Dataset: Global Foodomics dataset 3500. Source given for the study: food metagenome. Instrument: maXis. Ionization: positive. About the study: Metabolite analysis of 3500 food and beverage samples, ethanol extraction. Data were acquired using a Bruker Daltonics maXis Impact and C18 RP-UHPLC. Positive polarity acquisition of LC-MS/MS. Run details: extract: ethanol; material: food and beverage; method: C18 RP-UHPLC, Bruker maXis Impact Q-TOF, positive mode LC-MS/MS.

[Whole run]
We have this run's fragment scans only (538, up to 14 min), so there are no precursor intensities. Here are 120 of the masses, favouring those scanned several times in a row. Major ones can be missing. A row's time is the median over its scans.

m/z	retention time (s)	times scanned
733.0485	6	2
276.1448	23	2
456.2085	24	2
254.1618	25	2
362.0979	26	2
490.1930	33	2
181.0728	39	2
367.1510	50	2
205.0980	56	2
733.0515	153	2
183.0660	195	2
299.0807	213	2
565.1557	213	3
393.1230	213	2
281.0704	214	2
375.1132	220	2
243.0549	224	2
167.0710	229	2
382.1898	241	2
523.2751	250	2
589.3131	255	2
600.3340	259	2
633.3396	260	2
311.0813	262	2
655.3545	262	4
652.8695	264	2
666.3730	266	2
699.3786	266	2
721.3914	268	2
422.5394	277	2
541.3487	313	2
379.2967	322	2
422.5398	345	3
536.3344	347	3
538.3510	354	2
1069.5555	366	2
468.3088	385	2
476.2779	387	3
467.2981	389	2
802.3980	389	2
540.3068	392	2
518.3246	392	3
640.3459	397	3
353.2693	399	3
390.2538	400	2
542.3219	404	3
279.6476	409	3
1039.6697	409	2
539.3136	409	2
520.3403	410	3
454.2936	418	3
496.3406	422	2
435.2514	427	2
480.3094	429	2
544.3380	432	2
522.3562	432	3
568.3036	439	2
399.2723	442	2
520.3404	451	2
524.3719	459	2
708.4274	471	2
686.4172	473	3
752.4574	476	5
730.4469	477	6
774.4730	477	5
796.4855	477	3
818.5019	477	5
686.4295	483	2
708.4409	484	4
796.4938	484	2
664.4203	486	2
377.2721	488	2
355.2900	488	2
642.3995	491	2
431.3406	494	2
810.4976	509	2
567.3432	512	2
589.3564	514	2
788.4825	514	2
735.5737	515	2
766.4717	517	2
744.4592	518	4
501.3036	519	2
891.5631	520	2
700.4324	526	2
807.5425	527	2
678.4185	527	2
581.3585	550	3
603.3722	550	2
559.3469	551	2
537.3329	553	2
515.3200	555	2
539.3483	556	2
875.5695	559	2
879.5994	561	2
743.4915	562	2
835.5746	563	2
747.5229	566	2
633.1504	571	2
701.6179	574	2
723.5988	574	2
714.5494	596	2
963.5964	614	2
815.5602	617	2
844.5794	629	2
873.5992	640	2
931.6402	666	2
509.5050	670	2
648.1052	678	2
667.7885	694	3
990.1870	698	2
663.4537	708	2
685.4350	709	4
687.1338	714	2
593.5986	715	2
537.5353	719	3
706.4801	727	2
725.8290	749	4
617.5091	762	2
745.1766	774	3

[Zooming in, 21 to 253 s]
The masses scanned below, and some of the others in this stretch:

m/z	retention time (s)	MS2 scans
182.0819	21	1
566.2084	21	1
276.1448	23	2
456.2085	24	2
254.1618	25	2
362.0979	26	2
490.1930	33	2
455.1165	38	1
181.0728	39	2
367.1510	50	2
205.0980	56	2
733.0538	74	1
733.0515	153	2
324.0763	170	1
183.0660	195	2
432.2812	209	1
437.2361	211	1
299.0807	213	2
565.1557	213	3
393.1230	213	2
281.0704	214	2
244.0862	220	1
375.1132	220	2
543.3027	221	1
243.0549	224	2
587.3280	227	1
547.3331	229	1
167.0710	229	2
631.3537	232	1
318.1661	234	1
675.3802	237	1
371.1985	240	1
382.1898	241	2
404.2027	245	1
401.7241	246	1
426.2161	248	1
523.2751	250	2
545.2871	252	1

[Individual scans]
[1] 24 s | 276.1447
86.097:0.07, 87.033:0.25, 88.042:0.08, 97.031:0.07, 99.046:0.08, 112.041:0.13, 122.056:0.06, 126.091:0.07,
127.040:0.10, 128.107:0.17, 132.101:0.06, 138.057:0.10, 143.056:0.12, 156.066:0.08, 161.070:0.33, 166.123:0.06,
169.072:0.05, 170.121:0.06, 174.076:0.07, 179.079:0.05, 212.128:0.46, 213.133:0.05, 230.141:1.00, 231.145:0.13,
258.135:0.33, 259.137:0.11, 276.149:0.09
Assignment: The ion is C12H22NO6+. This scan alone may not settle the call.
Fragment ions:
m/z 86.097 C5H12N+
m/z 112.041 C5H6NO2+
m/z 126.091 C7H12NO+
m/z 127.040 C6H7O3+
m/z 128.107 C7H14NO+
m/z 156.066 C7H10NO3+
m/z 166.123 C10H16NO+
m/z 169.072 C5H13O6+
m/z 174.076 C7H12NO4+
m/z 230.141 C11H20NO4+ loss of CH2O2
m/z 258.135 C12H20NO5+ loss of H2O
m/z 276.149 C12H22NO6+ precursor

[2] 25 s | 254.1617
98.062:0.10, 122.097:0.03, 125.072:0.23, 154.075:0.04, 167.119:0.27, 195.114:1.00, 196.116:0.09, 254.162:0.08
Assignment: [M+H]+ of C11H19N5O2; a weak lead is Verpacamide A, NC(N)=NCCCC1NC(=O)C2CCCN2C1=O or something close to it.
Fragment ions:
m/z 125.072 C6H9N2O+
m/z 167.119 C9H15N2O+ loss of C2H5N3O
m/z 195.114 C10H15N2O2+ loss of CH5N3
m/z 254.162 C11H20N5O2+ precursor

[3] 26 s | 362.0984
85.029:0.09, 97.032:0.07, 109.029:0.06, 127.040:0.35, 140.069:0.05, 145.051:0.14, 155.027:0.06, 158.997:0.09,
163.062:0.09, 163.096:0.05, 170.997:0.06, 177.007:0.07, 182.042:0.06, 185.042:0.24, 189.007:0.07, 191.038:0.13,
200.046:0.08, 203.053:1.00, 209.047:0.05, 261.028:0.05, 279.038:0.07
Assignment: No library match. No formula scored well. Low-mass fragments fit 127.040 C6H7O3+, 85.029 C4H5O2+.

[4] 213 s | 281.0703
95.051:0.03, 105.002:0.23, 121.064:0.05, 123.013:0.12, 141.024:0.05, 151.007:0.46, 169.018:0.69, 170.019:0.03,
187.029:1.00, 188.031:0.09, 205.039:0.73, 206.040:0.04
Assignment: Reads as calcium adduct ion (CaC12H17O5+).

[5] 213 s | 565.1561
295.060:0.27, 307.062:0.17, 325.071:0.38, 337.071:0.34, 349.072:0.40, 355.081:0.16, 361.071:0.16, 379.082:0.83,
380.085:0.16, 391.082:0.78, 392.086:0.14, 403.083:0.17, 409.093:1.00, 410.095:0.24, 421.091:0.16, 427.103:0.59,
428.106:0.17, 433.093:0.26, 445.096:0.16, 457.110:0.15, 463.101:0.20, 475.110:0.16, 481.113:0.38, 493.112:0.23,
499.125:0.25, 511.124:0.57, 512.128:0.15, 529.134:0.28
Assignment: The ion is C26H29O14+. This scan alone may not settle the call.

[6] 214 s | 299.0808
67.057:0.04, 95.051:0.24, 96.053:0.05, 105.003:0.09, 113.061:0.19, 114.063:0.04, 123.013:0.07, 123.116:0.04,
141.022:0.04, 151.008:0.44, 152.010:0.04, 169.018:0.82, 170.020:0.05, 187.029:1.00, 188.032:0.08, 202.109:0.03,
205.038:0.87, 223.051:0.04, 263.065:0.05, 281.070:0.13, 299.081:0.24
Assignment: Reads as calcium adduct ion (CaC12H19O6+).

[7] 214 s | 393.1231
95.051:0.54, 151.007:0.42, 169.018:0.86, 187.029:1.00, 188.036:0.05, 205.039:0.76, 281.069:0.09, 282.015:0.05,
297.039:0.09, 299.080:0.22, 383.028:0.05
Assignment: Ion formula probably C17H21N4O5S+. This scan alone may not settle the call.
Fragment ions:
m/z 95.051 C6H7O+
m/z 187.029 C5H7N4O2S+
m/z 188.036 C10H6NO3+
m/z 205.039 C10H7NO4+•
m/z 281.069 C14H9N4O3+
m/z 299.080 C14H11N4O4+

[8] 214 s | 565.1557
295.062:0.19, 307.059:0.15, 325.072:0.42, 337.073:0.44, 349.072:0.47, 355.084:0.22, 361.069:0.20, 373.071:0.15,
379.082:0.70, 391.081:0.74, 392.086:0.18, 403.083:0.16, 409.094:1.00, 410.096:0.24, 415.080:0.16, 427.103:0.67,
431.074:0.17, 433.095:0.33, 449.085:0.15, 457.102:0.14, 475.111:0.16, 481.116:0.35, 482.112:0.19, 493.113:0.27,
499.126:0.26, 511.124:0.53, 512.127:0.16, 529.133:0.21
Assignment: The ion is C26H29O14+.

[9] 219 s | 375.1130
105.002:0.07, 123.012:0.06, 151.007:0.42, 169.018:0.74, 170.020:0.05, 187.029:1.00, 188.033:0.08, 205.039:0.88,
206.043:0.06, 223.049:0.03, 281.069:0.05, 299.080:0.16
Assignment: Ion formula probably C17H19N4O4S+. Another ion of the same compound would help confirm this.
Fragment ions:
m/z 105.002 C3H5O2S+
m/z 123.012 C3H7O3S+
m/z 151.007 C4H7O4S+
m/z 169.018 C5H5N4OS+
m/z 187.029 C5H7N4O2S+
m/z 281.069 C14H9N4O3+
m/z 299.080 C14H11N4O4+ loss of C3H8S

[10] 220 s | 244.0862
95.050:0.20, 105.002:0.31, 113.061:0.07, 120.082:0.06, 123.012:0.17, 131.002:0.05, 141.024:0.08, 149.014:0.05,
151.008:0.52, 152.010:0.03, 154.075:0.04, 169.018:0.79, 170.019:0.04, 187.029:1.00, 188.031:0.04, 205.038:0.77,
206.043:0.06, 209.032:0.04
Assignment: Reads as calcium adduct ion (CaC9H18NO4+).

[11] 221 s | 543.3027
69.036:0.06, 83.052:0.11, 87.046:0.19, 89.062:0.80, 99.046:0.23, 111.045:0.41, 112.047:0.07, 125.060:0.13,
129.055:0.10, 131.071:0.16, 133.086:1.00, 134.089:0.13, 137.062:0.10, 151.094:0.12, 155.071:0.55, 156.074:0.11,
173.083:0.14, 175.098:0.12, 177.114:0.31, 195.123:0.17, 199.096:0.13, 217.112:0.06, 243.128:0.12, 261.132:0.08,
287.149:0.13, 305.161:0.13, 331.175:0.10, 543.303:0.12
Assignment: Likely formula C24H46O13 ([M+H]+, ion C24H47O13+).
Fragment ions:
m/z 111.045 C6H7O2+
m/z 125.060 C7H9O2+
m/z 129.055 C6H9O3+
m/z 131.071 C6H11O3+
m/z 133.086 C6H13O3+
m/z 155.071 C8H11O3+
m/z 175.098 C8H15O4+
m/z 177.114 C8H17O4+
m/z 195.123 C8H19O5+
m/z 287.149 C14H23O6+
m/z 305.161 C14H25O7+
m/z 543.303 C24H47O13+ precursor
Chance of each structure for C24H46O13 [M+H]+:
OCCOCCOCCOCCOCCOC1COC2C(OCCOCCOCCOCCO)COC12 (in silico): 0.09
O=C(O)CCCCC(=O)OCCOCCOCCOCCOCCOCCOCCOCCOCCO: 0.04
none of these: 0.87

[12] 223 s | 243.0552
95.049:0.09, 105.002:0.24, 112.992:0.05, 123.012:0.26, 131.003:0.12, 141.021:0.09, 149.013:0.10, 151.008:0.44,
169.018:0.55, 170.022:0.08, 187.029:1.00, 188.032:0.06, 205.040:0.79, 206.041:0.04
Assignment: Reads as calcium adduct ion (CaC9H15O5+).

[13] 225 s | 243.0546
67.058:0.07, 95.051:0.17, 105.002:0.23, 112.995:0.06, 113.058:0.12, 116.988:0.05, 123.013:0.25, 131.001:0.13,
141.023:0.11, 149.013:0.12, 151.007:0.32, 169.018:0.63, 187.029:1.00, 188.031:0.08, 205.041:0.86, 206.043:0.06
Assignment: Reads as calcium adduct ion (CaC9H15O5+).

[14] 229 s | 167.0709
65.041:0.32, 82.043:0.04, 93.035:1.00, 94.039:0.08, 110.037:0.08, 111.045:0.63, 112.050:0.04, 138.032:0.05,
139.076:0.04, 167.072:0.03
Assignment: Ion formula probably C9H11O3+. May be an in-source fragment. Some main peaks are unassigned, so the spectrum may be mixed.

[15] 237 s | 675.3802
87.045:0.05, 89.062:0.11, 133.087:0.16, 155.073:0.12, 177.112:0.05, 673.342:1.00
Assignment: Ion formula probably C30H59O16+. Another ion of the same compound would help confirm this. Some main peaks are unassigned, so the spectrum may be mixed.

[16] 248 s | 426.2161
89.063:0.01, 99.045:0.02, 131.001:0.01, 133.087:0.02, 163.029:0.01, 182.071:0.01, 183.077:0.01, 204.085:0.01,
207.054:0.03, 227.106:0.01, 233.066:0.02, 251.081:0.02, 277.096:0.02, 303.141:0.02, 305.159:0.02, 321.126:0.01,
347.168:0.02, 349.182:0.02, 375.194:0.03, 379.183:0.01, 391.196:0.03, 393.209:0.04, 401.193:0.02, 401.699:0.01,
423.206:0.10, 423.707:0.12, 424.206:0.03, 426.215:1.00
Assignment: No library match. No formula scored well. Low-mass fragments fit 133.087 C6H13O3+, 99.045 C5H7O2+.

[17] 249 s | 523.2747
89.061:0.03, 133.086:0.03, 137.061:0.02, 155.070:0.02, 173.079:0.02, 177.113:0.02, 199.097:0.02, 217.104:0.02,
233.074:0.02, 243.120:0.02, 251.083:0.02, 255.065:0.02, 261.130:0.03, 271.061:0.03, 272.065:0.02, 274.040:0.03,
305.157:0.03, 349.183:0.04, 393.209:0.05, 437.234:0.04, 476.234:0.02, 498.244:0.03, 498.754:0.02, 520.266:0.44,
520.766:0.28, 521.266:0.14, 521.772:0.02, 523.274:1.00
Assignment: Ion formula probably C23H40N4NaO8+. Another ion of the same compound would help confirm this.

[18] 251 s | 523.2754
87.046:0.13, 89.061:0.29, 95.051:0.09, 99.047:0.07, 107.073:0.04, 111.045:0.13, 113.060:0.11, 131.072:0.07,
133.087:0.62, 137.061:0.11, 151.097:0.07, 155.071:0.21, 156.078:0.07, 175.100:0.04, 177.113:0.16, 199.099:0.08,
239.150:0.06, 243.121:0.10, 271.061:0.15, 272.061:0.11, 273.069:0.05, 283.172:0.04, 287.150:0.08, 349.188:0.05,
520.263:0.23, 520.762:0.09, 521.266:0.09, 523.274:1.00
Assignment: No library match. No formula scored well. Low-mass fragments fit 155.071 C8H11O3+, 133.087 C6H13O3+, 131.072 C6H11O3+, 113.060 C6H9O2+, 111.045 C6H7O2+.

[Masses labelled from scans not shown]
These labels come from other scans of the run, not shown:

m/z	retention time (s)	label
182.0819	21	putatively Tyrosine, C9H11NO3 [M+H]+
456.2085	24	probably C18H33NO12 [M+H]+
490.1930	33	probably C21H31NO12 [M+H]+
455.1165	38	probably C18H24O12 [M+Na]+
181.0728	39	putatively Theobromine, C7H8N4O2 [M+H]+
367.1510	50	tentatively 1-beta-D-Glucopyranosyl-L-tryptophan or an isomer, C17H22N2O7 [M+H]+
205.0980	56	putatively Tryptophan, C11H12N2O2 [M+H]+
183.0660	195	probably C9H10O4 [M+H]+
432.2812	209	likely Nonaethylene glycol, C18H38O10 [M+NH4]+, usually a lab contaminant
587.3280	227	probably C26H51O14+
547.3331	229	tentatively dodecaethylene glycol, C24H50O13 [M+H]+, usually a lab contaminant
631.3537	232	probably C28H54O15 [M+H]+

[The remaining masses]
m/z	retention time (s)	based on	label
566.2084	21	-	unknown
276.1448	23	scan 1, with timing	probably C12H22NO6+, though it may just be [M+Na]+ of the molecule that gives 254.1618 (tentatively Verpacamide A or an isomer)
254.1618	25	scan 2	tentatively Verpacamide A or an isomer, C11H19N5O2 [M+H]+
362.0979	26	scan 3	unknown
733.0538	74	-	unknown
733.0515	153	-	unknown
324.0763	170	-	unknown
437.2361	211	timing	probably [M+Na]+ of the molecule that gives 432.2812 (likely Nonaethylene glycol), usually a lab contaminant
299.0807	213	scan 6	probably a calcium adduct ion
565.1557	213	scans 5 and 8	probably C26H29O14+
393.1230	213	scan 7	tentatively C17H21N4O5S+
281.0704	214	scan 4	probably a calcium adduct ion
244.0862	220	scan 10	probably a calcium adduct ion
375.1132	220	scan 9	tentatively C17H19N4O4S+
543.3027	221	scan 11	probably C24H46O13 [M+H]+
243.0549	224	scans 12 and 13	probably a calcium adduct ion
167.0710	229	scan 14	tentatively C9H11O3+ (the spectrum may be mixed)
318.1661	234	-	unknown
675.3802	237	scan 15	tentatively C30H59O16+ (the spectrum may be mixed)
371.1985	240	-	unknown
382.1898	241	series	likely a PEG-type polymer or detergent, one of a series with steps of C2H4O
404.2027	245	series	likely a PEG-type polymer or detergent, one of a series with steps of C2H4O
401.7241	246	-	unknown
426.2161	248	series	likely a PEG-type polymer or detergent, one of a series with steps of C2H4O
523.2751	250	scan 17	tentatively C23H40N4NaO8+
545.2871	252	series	likely a PEG-type polymer or detergent, one of a series with steps of C2H4O

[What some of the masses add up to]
- At 209 s, 2 masses probably come from one molecule, likely Nonaethylene glycol (C18H38O10), usually a lab contaminant: 432.2812 [M+NH4]+ and 437.2361 [M+Na]+.